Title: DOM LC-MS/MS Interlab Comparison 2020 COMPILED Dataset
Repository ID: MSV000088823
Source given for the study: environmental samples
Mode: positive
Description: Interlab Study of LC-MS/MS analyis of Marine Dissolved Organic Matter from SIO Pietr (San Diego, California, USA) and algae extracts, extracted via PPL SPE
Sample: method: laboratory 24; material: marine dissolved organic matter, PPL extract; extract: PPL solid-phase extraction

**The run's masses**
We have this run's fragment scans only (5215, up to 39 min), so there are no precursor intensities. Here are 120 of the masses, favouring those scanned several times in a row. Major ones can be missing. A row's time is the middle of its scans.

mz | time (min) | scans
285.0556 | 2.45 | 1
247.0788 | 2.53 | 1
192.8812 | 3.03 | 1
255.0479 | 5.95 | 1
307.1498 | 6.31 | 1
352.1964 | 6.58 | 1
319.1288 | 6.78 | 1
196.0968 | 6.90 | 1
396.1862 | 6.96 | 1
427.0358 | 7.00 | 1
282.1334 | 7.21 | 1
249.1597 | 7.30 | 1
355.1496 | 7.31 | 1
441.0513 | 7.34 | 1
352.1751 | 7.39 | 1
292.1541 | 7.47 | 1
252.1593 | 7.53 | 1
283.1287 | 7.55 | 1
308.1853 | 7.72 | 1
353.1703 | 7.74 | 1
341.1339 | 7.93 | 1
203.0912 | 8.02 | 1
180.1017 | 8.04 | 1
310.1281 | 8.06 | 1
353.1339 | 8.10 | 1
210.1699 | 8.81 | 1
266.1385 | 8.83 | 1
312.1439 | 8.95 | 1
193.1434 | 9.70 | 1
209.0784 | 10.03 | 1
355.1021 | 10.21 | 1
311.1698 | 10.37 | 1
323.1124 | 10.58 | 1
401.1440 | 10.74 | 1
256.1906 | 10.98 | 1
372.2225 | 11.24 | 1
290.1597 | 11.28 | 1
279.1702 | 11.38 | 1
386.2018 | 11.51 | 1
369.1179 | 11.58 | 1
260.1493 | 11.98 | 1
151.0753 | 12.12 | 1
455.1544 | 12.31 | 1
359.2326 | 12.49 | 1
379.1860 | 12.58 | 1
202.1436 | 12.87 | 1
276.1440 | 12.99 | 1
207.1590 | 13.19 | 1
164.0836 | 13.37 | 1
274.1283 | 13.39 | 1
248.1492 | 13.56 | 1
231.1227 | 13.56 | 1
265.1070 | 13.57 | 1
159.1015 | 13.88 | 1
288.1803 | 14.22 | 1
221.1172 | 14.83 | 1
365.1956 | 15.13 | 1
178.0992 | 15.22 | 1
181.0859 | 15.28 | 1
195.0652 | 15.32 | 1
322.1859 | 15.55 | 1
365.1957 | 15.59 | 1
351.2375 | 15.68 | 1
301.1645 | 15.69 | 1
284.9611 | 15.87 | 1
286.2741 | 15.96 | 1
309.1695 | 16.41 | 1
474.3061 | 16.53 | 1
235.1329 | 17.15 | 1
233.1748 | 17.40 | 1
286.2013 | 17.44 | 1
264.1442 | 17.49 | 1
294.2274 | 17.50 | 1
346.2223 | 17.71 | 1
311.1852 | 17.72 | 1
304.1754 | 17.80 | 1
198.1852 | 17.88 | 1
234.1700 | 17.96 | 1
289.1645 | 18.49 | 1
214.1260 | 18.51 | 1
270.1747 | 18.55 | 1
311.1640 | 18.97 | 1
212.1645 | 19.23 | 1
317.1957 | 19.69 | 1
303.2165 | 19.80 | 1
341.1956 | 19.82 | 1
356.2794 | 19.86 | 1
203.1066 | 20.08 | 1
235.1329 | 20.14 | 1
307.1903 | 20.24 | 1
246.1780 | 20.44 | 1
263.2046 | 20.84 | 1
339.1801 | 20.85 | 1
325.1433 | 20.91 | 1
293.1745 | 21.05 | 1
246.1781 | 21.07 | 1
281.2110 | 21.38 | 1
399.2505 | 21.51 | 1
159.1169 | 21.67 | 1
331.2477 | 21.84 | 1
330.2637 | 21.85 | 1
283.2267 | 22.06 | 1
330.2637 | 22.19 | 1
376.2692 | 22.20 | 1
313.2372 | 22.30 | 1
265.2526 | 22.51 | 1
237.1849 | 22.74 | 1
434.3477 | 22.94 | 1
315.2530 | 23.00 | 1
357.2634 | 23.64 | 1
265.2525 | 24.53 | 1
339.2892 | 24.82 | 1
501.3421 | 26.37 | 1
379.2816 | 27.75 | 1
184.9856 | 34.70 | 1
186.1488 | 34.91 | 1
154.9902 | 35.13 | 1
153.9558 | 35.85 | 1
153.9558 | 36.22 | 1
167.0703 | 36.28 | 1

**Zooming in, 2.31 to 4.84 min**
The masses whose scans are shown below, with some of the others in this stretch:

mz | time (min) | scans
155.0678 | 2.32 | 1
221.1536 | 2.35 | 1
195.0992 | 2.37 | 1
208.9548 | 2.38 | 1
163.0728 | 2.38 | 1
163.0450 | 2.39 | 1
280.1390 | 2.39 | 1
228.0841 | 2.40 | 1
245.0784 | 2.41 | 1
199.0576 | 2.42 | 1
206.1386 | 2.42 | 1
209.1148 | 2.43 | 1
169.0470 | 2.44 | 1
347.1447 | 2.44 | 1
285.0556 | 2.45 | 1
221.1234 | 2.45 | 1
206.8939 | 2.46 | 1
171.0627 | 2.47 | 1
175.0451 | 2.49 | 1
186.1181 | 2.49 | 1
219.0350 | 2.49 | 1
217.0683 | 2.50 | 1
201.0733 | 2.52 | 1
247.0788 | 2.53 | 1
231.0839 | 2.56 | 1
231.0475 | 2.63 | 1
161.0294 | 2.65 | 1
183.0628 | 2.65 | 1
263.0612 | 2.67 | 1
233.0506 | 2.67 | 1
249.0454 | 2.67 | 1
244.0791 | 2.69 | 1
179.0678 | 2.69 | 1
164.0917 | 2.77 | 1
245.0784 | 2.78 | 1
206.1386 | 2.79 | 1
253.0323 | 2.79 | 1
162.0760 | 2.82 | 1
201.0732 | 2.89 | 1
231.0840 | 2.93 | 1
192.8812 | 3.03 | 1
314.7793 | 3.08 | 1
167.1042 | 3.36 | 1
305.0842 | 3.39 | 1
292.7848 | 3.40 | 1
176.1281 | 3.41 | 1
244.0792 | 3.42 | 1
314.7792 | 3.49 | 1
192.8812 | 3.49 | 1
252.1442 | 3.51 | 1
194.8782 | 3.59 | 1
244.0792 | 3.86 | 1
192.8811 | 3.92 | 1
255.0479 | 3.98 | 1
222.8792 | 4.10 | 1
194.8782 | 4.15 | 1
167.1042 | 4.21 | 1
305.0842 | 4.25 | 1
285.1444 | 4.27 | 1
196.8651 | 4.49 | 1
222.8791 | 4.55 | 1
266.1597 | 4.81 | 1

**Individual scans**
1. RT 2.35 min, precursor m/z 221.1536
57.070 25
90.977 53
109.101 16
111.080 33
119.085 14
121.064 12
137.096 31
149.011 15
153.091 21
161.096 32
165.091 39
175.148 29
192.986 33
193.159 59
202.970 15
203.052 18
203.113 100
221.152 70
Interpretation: Ion formula C14H21O2+; adduct and structure open.
Fragment ions: 57.070: C4H9+ loss of C10H12O2 | 109.101: C8H13+ loss of C6H8O2 | 111.080: C7H11O+ loss of C7H10O | 119.085: C9H11+ loss of C5H10O2 | 121.064: C8H9O+ loss of C6H12O | 137.096: C9H13O+ loss of C5H8O | 153.091: C9H13O2+ loss of C5H8 | 161.096: C11H13O+ loss of C3H8O | 165.091: C10H13O2+ loss of C4H8 | 175.148: C13H19+ loss of CH2O2 | 193.159: C13H21O+ loss of CO | 221.152: C14H21O2+ (precursor)

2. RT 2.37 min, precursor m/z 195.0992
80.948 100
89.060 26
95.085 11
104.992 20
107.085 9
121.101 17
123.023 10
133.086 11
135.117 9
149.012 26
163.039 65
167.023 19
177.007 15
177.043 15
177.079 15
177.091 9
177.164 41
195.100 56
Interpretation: By mass alone: 133.086 C6H13O3+, 95.085 C7H11+, 89.060 C4H9O2+. Possible markers: 89.060 (polyethylene glycol unit).

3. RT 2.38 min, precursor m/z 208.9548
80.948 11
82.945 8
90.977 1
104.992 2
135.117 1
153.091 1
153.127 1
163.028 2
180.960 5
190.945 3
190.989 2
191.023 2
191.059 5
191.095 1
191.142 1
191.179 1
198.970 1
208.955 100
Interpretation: Neutral losses: H2O to 190.945, CO to 180.960.

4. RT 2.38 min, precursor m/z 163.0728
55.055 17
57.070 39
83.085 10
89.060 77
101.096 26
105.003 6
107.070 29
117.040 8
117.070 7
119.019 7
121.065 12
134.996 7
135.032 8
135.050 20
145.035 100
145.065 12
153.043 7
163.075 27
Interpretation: Ion formula probably C10H11O2+.

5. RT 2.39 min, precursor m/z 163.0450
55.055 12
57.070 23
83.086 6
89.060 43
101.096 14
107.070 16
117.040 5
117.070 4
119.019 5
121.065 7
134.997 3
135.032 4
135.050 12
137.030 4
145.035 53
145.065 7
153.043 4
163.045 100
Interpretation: Neutral losses: H2O to 145.035, CO to 135.050. By mass alone: 117.070 C9H9+.

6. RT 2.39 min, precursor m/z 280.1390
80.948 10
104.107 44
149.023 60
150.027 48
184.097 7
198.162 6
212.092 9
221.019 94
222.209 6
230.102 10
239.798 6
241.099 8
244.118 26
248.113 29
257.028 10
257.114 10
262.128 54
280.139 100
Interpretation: Ion C11H22NO7+, likely [M+H]+ of C11H21NO7; structure open.
Fragment ions: 104.107: C5H14NO+ loss of C6H8O6 | 149.023: C8H5O3+ | 184.097: C9H14NO3+ | 212.092: C10H14NO4+ | 230.102: C10H16NO5+ | 244.118: C11H18NO5+ loss of 2 H2O | 248.113: C10H18NO6+ loss of CH4O | 262.128: C11H20NO6+ loss of H2O | 280.139: C11H22NO7+ (precursor)

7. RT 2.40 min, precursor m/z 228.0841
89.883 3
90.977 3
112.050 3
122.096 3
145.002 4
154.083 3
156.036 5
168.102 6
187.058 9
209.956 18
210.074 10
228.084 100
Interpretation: Neutral losses: H2O to 210.074, C2H2O3 to 154.083.

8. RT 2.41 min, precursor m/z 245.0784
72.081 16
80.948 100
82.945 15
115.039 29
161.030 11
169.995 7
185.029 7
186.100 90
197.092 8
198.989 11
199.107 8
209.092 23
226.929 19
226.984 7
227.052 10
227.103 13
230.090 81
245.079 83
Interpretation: Ion formula C12H14NaO4+; adduct and structure open. Another ion of the same compound would help confirm this.

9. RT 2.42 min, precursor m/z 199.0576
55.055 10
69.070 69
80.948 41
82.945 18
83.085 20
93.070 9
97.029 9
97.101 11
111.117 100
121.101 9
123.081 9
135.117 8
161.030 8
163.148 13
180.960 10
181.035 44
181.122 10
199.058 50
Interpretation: Ion formula probably C7H12NaO5+.

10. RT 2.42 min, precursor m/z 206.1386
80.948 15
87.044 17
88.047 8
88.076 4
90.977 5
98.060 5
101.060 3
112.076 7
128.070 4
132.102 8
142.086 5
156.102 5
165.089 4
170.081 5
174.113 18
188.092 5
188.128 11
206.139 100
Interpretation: Ion C9H20NO4+, likely [M+H]+ of C9H19NO4; structure open.
Fragment ions: 87.044: C4H7O2+ loss of C5H13NO2 | 88.076: C4H10NO+ loss of C5H10O3 | 98.060: C5H8NO+ | 101.060: C5H9O2+ loss of C4H11NO2 | 112.076: C6H10NO+ | 128.070: C6H10NO2+ | 132.102: C6H14NO2+ loss of C3H6O2 | 142.086: C7H12NO2+ | 156.102: C8H14NO2+ | 174.113: C8H16NO3+ loss of CH4O | 188.128: C9H18NO3+ loss of H2O | 206.139: C9H20NO4+ (precursor)

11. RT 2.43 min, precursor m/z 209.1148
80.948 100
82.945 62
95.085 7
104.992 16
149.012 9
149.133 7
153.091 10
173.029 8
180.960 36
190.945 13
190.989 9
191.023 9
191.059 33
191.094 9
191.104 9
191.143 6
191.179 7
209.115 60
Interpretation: Ion formula probably C10H18NaO3+. Another ion of the same compound would help confirm this.

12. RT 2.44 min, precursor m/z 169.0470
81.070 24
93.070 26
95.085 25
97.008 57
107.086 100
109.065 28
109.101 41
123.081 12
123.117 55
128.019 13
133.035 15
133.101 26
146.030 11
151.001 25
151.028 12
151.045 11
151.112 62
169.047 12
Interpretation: Ion formula probably C6H10NaO4+. Some main peaks are unassigned, so the spectrum may be mixed.

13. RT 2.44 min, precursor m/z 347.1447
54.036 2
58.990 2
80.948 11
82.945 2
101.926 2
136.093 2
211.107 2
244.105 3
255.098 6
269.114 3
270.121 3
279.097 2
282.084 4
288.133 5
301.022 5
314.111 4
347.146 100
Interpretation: Ion C14H23N2O8+, likely [M+H]+ of C14H22N2O8; structure open. This scan alone may not settle the call.
Fragment ions: 211.107: C10H15N2O3+ loss of C4H8O5 | 244.105: C10H16N2O5+• | 255.098: C11H15N2O5+ loss of C3H8O3 | 269.114: C12H17N2O5+ loss of C2H6O3 | 270.121: C12H18N2O5+• | 282.084: C12H14N2O6+• | 288.133: C12H20N2O6+• | 314.111: C13H18N2O7+• | 347.146: C14H23N2O8+ (precursor)

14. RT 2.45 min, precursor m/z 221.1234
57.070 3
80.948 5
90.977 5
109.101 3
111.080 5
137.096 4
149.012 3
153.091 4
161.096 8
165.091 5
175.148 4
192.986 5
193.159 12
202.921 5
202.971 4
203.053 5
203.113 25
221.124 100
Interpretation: Neutral losses: H2O to 203.113.

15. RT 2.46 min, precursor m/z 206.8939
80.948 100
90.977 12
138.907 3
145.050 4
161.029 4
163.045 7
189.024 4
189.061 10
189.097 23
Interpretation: Likely salt cluster ion: CHO2Cl2Na4+.

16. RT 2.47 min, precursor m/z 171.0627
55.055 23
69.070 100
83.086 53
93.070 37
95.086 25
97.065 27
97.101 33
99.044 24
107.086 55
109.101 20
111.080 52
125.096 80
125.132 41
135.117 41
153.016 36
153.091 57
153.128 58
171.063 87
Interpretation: Ion C6H12NaO4+, likely [M+Na]+ of C6H12O4; structure open.

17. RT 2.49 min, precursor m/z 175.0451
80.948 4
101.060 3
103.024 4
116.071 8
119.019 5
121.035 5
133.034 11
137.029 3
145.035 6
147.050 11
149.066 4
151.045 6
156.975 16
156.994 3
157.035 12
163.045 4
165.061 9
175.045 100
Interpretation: Neutral losses: H2O to 157.035, CO to 147.050, CH2O to 145.035, C2H2O to 133.034.

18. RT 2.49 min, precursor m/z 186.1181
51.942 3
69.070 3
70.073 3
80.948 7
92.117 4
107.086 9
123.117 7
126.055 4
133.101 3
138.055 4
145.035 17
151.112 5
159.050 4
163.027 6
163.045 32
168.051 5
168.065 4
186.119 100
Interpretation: Ion formula probably C8H18NaO3+. The selected precursor is its M+1 isotope peak.

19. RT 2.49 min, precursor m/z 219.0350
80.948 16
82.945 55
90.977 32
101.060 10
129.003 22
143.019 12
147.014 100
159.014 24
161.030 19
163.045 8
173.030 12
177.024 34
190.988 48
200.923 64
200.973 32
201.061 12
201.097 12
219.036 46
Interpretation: Neutral losses: C2H2O to 177.024, CH2O2 to 173.030, C2H4O2 to 159.014.

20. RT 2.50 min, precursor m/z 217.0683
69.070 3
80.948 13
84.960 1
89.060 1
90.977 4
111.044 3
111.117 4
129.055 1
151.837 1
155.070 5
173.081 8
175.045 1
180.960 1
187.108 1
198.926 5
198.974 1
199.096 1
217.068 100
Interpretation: Ion formula probably C7H14NaO6+. Another ion of the same compound would help confirm this.

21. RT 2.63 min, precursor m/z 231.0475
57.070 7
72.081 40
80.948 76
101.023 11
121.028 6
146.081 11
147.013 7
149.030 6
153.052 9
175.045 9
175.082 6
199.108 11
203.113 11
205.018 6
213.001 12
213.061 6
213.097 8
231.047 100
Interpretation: By mass alone: 101.023 C4H5O3+.

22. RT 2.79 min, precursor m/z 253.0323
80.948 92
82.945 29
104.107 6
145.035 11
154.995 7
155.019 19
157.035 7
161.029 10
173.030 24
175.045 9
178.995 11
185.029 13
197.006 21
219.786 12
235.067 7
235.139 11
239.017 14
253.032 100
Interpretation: No annotation.

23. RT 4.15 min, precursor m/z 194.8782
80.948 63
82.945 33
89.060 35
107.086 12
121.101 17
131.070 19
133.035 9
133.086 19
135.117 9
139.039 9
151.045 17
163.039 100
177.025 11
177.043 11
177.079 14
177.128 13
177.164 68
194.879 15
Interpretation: Unassigned.

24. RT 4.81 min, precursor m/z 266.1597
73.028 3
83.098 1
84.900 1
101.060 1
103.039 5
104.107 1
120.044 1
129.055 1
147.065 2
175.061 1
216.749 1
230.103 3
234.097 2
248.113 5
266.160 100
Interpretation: Neutral losses: C6H10O5 to 104.107. By mass alone: 147.065 C6H11O4+, 104.107 C5H14NO+, 103.039 C4H7O3+, 101.060 C5H9O2+, 73.028 C3H5O2+. Possible markers: 104.107 (choline).

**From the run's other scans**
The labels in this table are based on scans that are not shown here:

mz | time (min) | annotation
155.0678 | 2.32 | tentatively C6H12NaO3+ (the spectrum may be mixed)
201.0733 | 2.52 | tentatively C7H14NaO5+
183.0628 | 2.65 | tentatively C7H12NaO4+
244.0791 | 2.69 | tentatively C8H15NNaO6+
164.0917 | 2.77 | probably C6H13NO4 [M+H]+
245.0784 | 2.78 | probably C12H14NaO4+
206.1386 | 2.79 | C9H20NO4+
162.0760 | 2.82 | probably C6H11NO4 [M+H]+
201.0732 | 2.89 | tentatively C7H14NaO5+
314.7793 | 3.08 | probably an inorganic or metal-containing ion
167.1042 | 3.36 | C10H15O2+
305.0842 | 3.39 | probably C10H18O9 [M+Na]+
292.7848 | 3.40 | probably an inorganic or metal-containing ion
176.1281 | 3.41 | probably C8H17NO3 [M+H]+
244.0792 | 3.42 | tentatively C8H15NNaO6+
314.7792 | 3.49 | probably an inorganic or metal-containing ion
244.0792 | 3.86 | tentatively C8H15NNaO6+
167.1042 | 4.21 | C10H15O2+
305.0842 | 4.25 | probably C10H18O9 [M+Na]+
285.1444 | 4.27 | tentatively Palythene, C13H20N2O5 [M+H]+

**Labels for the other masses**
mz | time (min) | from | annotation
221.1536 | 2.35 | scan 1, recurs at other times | C14H21O2+ (perhaps background, or a peak's tail)
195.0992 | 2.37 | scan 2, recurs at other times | no label (perhaps background, or a peak's tail)
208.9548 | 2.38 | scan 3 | no label
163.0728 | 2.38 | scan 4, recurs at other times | tentatively C10H11O2+ (perhaps background, or a peak's tail)
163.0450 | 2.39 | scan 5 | no label
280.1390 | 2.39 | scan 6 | probably C11H21NO7 [M+H]+
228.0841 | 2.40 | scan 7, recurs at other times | no label (perhaps background, or a peak's tail)
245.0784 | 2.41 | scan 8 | probably C12H14NaO4+
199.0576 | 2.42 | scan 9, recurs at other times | tentatively C7H12NaO5+ (perhaps background, or a peak's tail)
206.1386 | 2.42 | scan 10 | probably C9H19NO4 [M+H]+
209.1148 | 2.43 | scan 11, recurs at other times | tentatively C10H18NaO3+ (perhaps background, or a peak's tail)
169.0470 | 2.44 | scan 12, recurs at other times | tentatively C6H10NaO4+ (the spectrum may be mixed) (perhaps background, or a peak's tail)
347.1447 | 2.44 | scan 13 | probably C14H22N2O8 [M+H]+
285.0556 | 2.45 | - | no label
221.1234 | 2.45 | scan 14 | no label
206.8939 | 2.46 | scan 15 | probably a salt cluster ion
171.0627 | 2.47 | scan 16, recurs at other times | probably C6H12O4 [M+Na]+ (perhaps background, or a peak's tail)
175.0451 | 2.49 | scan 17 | no label
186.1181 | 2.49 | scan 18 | perhaps an isotope peak of C8H18NaO3+
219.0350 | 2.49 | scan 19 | no label
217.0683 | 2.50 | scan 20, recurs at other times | tentatively C7H14NaO6+ (perhaps background, or a peak's tail)
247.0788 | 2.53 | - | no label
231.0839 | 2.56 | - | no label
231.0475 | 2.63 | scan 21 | no label
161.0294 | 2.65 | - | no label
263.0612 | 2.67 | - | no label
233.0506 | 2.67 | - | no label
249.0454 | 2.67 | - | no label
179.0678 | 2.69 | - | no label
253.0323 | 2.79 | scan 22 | no label
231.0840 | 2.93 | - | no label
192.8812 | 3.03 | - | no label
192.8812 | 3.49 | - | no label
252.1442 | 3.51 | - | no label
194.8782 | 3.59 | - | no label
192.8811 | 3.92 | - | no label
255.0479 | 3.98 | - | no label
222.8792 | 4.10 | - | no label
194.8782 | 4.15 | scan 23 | no label
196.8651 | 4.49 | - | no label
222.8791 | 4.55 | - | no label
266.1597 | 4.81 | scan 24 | no label